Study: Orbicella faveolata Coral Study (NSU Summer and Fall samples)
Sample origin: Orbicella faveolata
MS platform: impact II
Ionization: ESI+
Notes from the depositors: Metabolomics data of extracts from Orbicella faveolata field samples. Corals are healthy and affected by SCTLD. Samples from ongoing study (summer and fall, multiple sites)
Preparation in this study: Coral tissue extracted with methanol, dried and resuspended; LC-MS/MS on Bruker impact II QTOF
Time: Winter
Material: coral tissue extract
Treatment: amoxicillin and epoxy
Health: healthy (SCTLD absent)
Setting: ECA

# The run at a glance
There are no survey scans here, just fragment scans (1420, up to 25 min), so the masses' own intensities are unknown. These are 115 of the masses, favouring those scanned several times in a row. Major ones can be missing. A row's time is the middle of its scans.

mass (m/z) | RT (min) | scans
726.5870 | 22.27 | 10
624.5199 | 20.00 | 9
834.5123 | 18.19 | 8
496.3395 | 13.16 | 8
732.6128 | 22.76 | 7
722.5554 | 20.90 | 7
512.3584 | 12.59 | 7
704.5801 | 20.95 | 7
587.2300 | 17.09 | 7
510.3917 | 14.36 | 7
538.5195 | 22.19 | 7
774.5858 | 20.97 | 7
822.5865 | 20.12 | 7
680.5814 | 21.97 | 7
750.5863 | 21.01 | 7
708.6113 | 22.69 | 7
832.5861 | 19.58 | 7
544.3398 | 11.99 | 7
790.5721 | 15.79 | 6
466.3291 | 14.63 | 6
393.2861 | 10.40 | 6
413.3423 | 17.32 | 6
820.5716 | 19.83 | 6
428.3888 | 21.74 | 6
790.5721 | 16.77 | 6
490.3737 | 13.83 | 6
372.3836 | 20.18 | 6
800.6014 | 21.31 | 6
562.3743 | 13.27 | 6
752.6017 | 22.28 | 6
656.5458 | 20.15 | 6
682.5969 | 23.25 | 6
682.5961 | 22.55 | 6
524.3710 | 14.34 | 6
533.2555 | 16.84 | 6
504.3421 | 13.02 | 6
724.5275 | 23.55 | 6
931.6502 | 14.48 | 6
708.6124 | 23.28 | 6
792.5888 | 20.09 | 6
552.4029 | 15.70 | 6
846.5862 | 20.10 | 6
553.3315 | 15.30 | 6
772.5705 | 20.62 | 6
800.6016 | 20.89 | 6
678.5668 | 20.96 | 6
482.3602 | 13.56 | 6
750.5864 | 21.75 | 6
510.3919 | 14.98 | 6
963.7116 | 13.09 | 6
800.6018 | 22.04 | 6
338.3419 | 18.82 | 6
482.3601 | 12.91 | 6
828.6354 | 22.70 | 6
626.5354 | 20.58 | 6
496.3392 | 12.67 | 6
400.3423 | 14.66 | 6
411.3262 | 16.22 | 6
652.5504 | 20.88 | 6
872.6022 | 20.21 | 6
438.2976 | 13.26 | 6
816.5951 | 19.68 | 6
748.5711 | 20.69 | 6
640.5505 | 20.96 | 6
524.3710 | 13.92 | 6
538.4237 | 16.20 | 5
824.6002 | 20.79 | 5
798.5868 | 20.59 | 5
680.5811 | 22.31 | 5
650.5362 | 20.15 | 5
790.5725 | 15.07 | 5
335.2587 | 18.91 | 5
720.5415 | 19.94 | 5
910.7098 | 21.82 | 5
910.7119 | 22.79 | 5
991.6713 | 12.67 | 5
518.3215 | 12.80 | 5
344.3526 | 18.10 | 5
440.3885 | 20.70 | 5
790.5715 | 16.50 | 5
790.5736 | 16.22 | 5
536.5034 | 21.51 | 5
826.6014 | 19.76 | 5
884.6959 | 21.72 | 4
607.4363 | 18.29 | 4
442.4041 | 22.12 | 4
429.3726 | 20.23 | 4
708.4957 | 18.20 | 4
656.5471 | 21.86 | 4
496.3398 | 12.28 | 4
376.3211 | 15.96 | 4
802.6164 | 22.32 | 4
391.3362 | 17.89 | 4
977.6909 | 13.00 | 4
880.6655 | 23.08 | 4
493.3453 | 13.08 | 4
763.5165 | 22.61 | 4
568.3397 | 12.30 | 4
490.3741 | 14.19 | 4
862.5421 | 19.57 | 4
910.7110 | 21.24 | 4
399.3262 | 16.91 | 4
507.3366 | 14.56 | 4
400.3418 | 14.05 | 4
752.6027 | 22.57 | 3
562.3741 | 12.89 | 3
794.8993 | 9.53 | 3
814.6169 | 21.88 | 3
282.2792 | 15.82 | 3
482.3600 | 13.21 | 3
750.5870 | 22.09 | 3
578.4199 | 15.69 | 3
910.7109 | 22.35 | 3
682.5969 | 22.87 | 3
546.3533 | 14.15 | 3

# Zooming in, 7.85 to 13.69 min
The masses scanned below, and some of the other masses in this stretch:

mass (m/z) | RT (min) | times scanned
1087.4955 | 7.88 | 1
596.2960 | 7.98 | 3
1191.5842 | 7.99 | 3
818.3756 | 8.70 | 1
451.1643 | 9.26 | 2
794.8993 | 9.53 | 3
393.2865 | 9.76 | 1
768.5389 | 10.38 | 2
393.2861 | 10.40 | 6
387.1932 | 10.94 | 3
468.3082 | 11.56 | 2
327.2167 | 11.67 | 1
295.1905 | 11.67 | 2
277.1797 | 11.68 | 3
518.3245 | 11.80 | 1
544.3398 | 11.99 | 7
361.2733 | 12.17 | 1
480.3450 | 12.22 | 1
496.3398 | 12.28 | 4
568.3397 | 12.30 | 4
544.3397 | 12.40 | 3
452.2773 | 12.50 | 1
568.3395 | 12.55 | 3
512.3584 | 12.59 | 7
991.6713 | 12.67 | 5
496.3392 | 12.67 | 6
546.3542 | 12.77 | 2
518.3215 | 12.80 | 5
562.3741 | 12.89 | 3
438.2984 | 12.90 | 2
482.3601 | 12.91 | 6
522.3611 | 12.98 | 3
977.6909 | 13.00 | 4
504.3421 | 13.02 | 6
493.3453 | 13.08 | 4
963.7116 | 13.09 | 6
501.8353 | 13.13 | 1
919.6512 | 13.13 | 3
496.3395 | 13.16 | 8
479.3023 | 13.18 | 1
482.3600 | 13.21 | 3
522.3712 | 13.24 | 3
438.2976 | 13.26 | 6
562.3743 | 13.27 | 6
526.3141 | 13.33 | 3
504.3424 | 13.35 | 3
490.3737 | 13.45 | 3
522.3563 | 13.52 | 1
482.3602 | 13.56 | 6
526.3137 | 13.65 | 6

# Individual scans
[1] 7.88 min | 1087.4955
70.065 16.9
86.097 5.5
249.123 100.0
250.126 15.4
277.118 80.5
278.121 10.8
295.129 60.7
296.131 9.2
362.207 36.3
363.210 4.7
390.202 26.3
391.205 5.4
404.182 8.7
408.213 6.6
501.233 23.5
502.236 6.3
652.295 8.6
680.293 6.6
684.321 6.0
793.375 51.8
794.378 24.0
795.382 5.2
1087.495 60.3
By mass alone: 86.097 C5H12N+, 70.065 C4H8N+. Often a marker: 70.065 (proline immonium); isomers are possible.

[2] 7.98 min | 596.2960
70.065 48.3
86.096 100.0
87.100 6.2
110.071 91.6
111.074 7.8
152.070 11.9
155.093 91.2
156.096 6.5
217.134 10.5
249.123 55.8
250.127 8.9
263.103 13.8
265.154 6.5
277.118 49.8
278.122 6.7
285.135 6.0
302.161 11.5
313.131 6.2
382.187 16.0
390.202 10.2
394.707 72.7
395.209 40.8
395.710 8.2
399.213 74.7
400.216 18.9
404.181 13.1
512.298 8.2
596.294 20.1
By mass alone: 152.070 C8H10NO2+, 86.096 C5H12N+, 70.065 C4H8N+. Often a marker: 86.096 (leucine or isoleucine immonium), 70.065 (proline immonium); isomers are possible.

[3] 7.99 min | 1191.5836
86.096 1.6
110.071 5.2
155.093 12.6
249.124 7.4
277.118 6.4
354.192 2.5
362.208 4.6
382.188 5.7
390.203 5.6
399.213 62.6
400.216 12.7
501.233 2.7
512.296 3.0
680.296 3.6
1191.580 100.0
Ion formula probably C60H79N12O14+. Estimated probability 0.57.
Annotated peaks: 110.071 C5H8N3+; 155.093 C6H11N4O+; 249.124 C13H17N2O3+; 354.192 C19H24N5O2+; 1191.580 C60H79N12O14+ (precursor)

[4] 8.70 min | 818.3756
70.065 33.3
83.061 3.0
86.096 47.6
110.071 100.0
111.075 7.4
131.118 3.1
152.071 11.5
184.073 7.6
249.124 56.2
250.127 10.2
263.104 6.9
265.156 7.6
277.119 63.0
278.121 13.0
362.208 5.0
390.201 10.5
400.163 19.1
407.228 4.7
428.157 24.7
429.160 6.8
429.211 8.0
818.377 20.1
By mass alone: 152.071 C8H10NO2+, 110.071 C5H8N3+, 86.096 C5H12N+, 70.065 C4H8N+. Often a marker: 110.071 (histidine immonium), 70.065 (proline immonium); isomers are possible.

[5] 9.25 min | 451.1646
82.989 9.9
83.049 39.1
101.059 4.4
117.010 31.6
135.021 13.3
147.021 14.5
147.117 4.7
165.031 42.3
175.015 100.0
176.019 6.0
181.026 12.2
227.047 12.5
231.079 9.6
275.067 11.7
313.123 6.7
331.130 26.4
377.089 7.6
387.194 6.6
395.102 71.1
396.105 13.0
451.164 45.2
Ion formula probably C19H33O8P2+. Estimated probability 0.61.
Annotated peaks: 82.989 H4O3P+; 83.049 C5H7O+; 101.059 C5H9O2+; 135.021 C4H8O3P+; 147.021 C5H8O3P+; 147.117 C11H15+; 165.031 C5H10O4P+; 175.015 C6H8O4P+; 181.026 C5H10O5P+; 227.047 C10H12O4P+; 231.079 C10H16O4P+; 377.089 C15H23O7P2+ (loss of C4H10O); 395.102 C15H25O8P2+ (loss of C4H8); 451.164 C19H33O8P2+ (precursor)

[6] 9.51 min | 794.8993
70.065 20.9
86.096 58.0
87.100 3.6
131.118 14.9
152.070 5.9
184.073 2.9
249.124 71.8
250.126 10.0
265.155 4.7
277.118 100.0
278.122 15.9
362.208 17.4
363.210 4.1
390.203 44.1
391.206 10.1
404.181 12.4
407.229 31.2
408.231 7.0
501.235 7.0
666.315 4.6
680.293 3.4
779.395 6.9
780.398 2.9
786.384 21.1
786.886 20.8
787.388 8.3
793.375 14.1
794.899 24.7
By mass alone: 152.070 C8H10NO2+, 131.118 C6H15N2O+, 86.096 C5H12N+, 70.065 C4H8N+. Often a marker: 70.065 (proline immonium); isomers are possible.

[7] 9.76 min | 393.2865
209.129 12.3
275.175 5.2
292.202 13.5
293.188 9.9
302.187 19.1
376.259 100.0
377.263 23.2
Tentatively CC(C)(C)C(=O)Nc1cc(NC(=O)C(C)(C)C)cc(NC(=O)C(C)(C)C)c1 (C21H33N3O3, [M+NH4]+). Estimated probability 0.67. Class: Benzene and substituted derivatives.
Annotated peaks: 209.129 C11H17N2O2+; 275.175 C16H23N2O2+; 292.202 C16H26N3O2+; 302.187 C19H26O3+•; 376.259 C21H34N3O3+ (loss of NH3)
Structure candidates for C21H33N3O3 [M+NH4]+, most likely first: CC(C)(C)C(=O)Nc1cc(NC(=O)C(C)(C)C)cc(NC(=O)C(C)(C)C)c1, p=0.67; N-[3,5-bis(2-methylbutanoylamino)phenyl]-2-methylbutanamide, CCC(C)C(=O)Nc1cc(NC(=O)C(C)CC)cc(NC(=O)C(C)CC)c1, p=0.05; not listed, p=0.28

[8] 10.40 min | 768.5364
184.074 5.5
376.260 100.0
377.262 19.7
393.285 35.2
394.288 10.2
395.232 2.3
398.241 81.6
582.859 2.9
Tentatively CC(C)(C)C(=O)Nc1cc(NC(=O)C(C)(C)C)cc(NC(=O)C(C)(C)C)c1 (C21H33N3O3, [2M+NH4]+). Estimated probability 0.63. Class: Benzene and substituted derivatives. Another ion of the same compound would help confirm this.
Annotated peaks: 376.260 C21H34N3O3+; 393.285 C21H37N4O3+

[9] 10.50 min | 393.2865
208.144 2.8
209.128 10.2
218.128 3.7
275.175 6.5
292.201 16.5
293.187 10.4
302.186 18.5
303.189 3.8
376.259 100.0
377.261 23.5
Comes out with scan 8, and together they fit one molecule, C21H33N3O3, as [2M+NH4]+ there and [M+NH4]+ here. Tentatively CC(C)(C)C(=O)Nc1cc(NC(=O)C(C)(C)C)cc(NC(=O)C(C)(C)C)c1 (C21H33N3O3, [M+NH4]+). Estimated probability 0.67. Class: Benzene and substituted derivatives.
Annotated peaks: 209.128 C11H17N2O2+; 275.175 C16H23N2O2+; 292.201 C16H26N3O2+; 293.187 C19H23N3+•; 302.186 C19H26O3+•; 376.259 C21H34N3O3+ (loss of NH3)
Structure candidates for C21H33N3O3 [M+NH4]+, most likely first: CC(C)(C)C(=O)Nc1cc(NC(=O)C(C)(C)C)cc(NC(=O)C(C)(C)C)c1, p=0.67; N-[3,5-bis(2-methylbutanoylamino)phenyl]-2-methylbutanamide, CCC(C)C(=O)Nc1cc(NC(=O)C(C)CC)cc(NC(=O)C(C)CC)c1, p=0.05; not listed, p=0.28

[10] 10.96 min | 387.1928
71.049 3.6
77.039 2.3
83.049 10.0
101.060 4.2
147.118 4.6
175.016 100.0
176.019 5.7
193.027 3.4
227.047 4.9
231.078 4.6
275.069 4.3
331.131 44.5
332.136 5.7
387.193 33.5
Ion formula probably C19H32O6P+. Estimated probability 0.66.
Annotated peaks: 83.049 C5H7O+; 101.060 C5H9O2+; 175.016 C6H8O4P+; 227.047 C10H12O4P+; 231.078 C10H16O4P+; 275.069 C11H16O6P+; 331.131 C15H24O6P+ (loss of C4H8); 387.193 C19H32O6P+ (precursor)
Structure candidates for C19H31O6P [M+H]+, most likely first: CC(C)(C)c1ccc(OP2(=O)OCC(CO)(CO)CO2)c(C(C)(C)C)c1 (in silico), p=0.18; not listed, p=0.82

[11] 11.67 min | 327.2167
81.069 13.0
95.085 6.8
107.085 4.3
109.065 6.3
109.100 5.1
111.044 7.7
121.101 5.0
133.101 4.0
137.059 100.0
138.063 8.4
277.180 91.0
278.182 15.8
Ion formula probably C18H31O5+. Estimated probability 0.52.
Annotated peaks: 81.069 C6H9+; 95.085 C7H11+; 107.085 C8H11+; 109.065 C7H9O+; 109.100 C8H13+; 111.044 C6H7O2+; 121.101 C9H13+; 133.101 C10H13+; 137.059 C8H9O2+; 277.180 C17H25O3+
Structure candidates for C18H30O5 [M+H]+, most likely first: 11-(2-methoxy-3,4-dimethyl-5-oxofuran-2-yl)undecanoic acid, COC1(CCCCCCCCCCC(=O)O)OC(=O)C(C)=C1C, p=0.23; COC(=O)CCCCCCCCCCC1(O)OC(=O)C(C)=C1C, p=0.06; not listed, p=0.71

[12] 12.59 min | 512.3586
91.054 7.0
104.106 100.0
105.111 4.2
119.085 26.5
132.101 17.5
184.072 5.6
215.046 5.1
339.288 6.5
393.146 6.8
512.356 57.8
Candidate ion formulas, none certain: C28H50NO7+, score 0.69. Assuming C28H50NO7+: fragments: 339.288 C21H39O3+, 132.101 C6H14NO2+, 119.085 C9H11+, 104.106 C5H14NO+, 91.054 C7H7+.

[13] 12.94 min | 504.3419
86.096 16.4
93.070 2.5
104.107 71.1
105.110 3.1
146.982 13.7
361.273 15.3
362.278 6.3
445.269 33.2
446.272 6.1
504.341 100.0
A weak lead: LPC O-16:0, C24H52NO6P, [M+Na]+. Estimated probability 0.59.
Annotated peaks: 86.096 C5H12N+; 104.107 C5H14NO+; 146.982 C2H5NaO4P+; 361.273 C23H37O3+; 445.269 C21H43NaO6P+ (loss of C3H9N); 504.341 C24H52NNaO6P+ (precursor)

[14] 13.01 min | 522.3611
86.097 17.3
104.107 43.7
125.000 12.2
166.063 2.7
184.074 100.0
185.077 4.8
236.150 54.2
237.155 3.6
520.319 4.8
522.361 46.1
By mass alone: 104.107 C5H14NO+, 86.097 C5H12N+. Often a marker: 104.107 (choline); isomers are possible.

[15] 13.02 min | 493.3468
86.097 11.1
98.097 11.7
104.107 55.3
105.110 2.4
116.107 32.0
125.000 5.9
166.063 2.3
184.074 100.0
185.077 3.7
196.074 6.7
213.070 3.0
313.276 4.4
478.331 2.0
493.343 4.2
By mass alone: 116.107 C6H14NO+, 104.107 C5H14NO+, 98.097 C6H12N+, 86.097 C5H12N+. Often a marker: 104.107 (choline); isomers are possible.

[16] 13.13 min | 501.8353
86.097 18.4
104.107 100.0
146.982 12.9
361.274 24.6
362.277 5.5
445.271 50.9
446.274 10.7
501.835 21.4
By mass alone: 104.107 C5H14NO+, 86.097 C5H12N+. Often a marker: 104.107 (choline), 86.097 (leucine or isoleucine immonium); isomers are possible.

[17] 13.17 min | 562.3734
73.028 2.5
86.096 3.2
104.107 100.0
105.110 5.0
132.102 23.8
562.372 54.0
[M+H]+ of C32H51NO7; a weak lead is LDGCC 22:6, CCC=CCC=CCC=CCC=CCC=CCC=CCCC(=O)OCC(O)COC(OCC[N+](C)(C)C)C(=O)[O-] or something close to it. Estimated probability 0.66.
Annotated peaks: 104.107 C5H14NO+; 132.102 C6H14NO2+; 562.372 C32H52NO7+ (precursor)

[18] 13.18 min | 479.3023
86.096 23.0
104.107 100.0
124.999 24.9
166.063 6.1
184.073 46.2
By mass alone: 104.107 C5H14NO+, 86.096 C5H12N+. Often a marker: 104.107 (choline); isomers are possible.

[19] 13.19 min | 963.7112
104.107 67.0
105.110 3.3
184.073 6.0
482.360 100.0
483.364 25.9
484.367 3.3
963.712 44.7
This mass peaks at the same time as that of scan 13, and the two masses fit one molecule, C24H52NO6P, as [M+Na]+ there and [2M+H]+ here. So this ion is probably C48H105N2O12P2+.
Annotated peaks: 104.107 C5H14NO+; 963.712 C48H105N2O12P2+ (precursor)

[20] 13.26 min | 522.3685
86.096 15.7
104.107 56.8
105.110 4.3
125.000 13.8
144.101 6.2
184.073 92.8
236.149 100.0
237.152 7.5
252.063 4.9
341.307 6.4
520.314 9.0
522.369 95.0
By mass alone: 104.107 C5H14NO+, 86.096 C5H12N+. Often a marker: 104.107 (choline); isomers are possible.

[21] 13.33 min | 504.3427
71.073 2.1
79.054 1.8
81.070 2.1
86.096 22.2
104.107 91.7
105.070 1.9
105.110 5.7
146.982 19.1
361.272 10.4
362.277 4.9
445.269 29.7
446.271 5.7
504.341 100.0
A weak lead: LPC O-16:0, C24H52NO6P, [M+Na]+. Estimated probability 0.59.
Annotated peaks: 86.096 C5H12N+; 104.107 C5H14NO+; 146.982 C2H5NaO4P+; 445.269 C21H43NaO6P+ (loss of C3H9N); 504.341 C24H52NNaO6P+ (precursor)

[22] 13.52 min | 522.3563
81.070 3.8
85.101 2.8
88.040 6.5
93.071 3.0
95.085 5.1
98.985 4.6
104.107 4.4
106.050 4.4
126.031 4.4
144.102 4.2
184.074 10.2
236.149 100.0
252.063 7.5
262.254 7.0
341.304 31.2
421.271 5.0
By mass alone: 95.085 C7H11+, 88.040 C3H6NO2+. Candidate ion formulas, none certain: C26H53NO7P+, score 0.45.

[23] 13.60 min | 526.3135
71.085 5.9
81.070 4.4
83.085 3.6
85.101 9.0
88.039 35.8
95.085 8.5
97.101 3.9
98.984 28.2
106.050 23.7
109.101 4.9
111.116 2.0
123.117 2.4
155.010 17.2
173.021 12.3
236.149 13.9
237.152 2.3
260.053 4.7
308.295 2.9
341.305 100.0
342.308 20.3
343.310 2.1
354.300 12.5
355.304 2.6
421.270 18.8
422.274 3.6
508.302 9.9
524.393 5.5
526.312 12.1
A weak lead: LPS 18:0, C24H48NO9P, [M+H]+. Estimated probability 0.67.
Annotated peaks: 71.085 C5H11+; 81.070 C6H9+; 85.101 C6H13+; 88.039 C3H6NO2+; 95.085 C7H11+; 98.984 H4O4P+; 106.050 C3H8NO3+; 109.101 C8H13+; 155.010 C3H8O5P+; 173.021 C3H10O6P+; 236.149 C10H22NO5+; 260.053 C6H15NO8P+; 341.305 C21H41O3+; 354.300 C21H40NO3+; 421.270 C21H42O6P+; 508.302 C24H47NO8P+ (loss of H2O); 526.312 C24H49NO9P+ (precursor)

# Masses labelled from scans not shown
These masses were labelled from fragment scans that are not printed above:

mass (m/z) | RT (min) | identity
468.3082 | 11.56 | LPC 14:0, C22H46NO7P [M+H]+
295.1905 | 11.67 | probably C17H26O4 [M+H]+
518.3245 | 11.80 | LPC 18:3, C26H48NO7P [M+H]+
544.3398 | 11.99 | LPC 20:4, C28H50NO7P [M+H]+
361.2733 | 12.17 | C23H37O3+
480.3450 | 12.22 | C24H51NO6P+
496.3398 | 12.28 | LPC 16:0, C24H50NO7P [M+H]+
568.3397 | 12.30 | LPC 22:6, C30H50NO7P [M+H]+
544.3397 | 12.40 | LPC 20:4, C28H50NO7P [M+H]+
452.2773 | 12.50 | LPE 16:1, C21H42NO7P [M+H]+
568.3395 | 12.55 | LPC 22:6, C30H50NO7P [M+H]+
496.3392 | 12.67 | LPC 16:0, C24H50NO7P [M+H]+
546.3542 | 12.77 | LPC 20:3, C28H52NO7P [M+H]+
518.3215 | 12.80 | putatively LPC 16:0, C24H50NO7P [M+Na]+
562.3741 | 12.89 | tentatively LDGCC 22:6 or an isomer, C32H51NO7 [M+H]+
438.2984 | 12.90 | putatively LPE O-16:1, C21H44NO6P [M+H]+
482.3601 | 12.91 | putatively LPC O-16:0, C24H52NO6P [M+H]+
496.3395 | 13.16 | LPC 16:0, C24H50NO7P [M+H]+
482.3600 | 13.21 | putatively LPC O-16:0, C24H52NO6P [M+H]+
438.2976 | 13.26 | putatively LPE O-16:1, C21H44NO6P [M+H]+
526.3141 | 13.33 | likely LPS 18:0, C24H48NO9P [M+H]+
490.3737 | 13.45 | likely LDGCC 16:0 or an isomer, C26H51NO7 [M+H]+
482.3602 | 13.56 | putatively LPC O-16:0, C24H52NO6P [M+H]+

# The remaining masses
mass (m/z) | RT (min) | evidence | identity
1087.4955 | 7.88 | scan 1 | not assigned
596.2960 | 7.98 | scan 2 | not assigned
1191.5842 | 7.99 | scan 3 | tentatively C60H79N12O14+
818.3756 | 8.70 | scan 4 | not assigned
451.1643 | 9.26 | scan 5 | tentatively C19H33O8P2+
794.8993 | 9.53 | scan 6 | not assigned
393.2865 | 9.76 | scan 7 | tentatively CC(C)(C)C(=O)Nc1cc(NC(=O)C(C)(C)C)cc(NC(=O)C(C)(C)C)c1, C21H33N3O3 [M+NH4]+, usually a lab contaminant
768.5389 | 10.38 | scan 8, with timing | probably [2M+NH4]+ of the molecule that gives 393.2861 (C21H33N3O3), usually a lab contaminant
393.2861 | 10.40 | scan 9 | tentatively CC(C)(C)C(=O)Nc1cc(NC(=O)C(C)(C)C)cc(NC(=O)C(C)(C)C)c1, C21H33N3O3 [M+NH4]+, usually a lab contaminant
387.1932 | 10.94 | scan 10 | tentatively C19H32O6P+
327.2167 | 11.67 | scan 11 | tentatively C18H31O5+
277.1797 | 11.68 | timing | probably [M+H-H2O]+ of the molecule that gives 295.1905 (C17H26O4)
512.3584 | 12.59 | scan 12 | not assigned
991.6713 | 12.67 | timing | probably [2M+H]+ of the molecule that gives 496.3392 (LPC 16:0)
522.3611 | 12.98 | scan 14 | not assigned
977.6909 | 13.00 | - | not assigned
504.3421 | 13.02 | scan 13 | tentatively LPC O-16:0, C24H52NO6P [M+Na]+
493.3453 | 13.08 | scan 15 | not assigned
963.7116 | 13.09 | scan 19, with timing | probably [2M+H]+ of the molecule that gives 504.3421 (tentatively LPC O-16:0)
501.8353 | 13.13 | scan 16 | not assigned
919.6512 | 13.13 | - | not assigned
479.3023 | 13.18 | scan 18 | not assigned
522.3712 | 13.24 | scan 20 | not assigned
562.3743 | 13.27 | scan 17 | tentatively LDGCC 22:6 or an isomer, C32H51NO7 [M+H]+
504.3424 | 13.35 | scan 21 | tentatively LPC O-16:0, C24H52NO6P [M+Na]+
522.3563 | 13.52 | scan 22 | not assigned
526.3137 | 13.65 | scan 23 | tentatively LPS 18:0, C24H48NO9P [M+H]+

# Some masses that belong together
- At 10.40 min, 2 masses probably come from one molecule, tentatively CC(C)(C)C(=O)Nc1cc(NC(=O)C(C)(C)C)cc(NC(=O)C(C)(C)C)c1 (C21H33N3O3), usually a lab contaminant: 393.2861 [M+NH4]+ and 768.5389 [2M+NH4]+.
- At 11.67 min, 2 masses probably come from one molecule, C17H26O4: 295.1905 [M+H]+ and 277.1797 [M+H-H2O]+.
- At 12.67 min, 2 masses probably come from one molecule, LPC 16:0 (C24H50NO7P): 496.3392 [M+H]+ and 991.6713 [2M+H]+.
- At 13.02 min, 2 masses probably come from one molecule, tentatively LPC O-16:0 (C24H52NO6P): 504.3421 [M+Na]+ and 963.7116 [2M+H]+.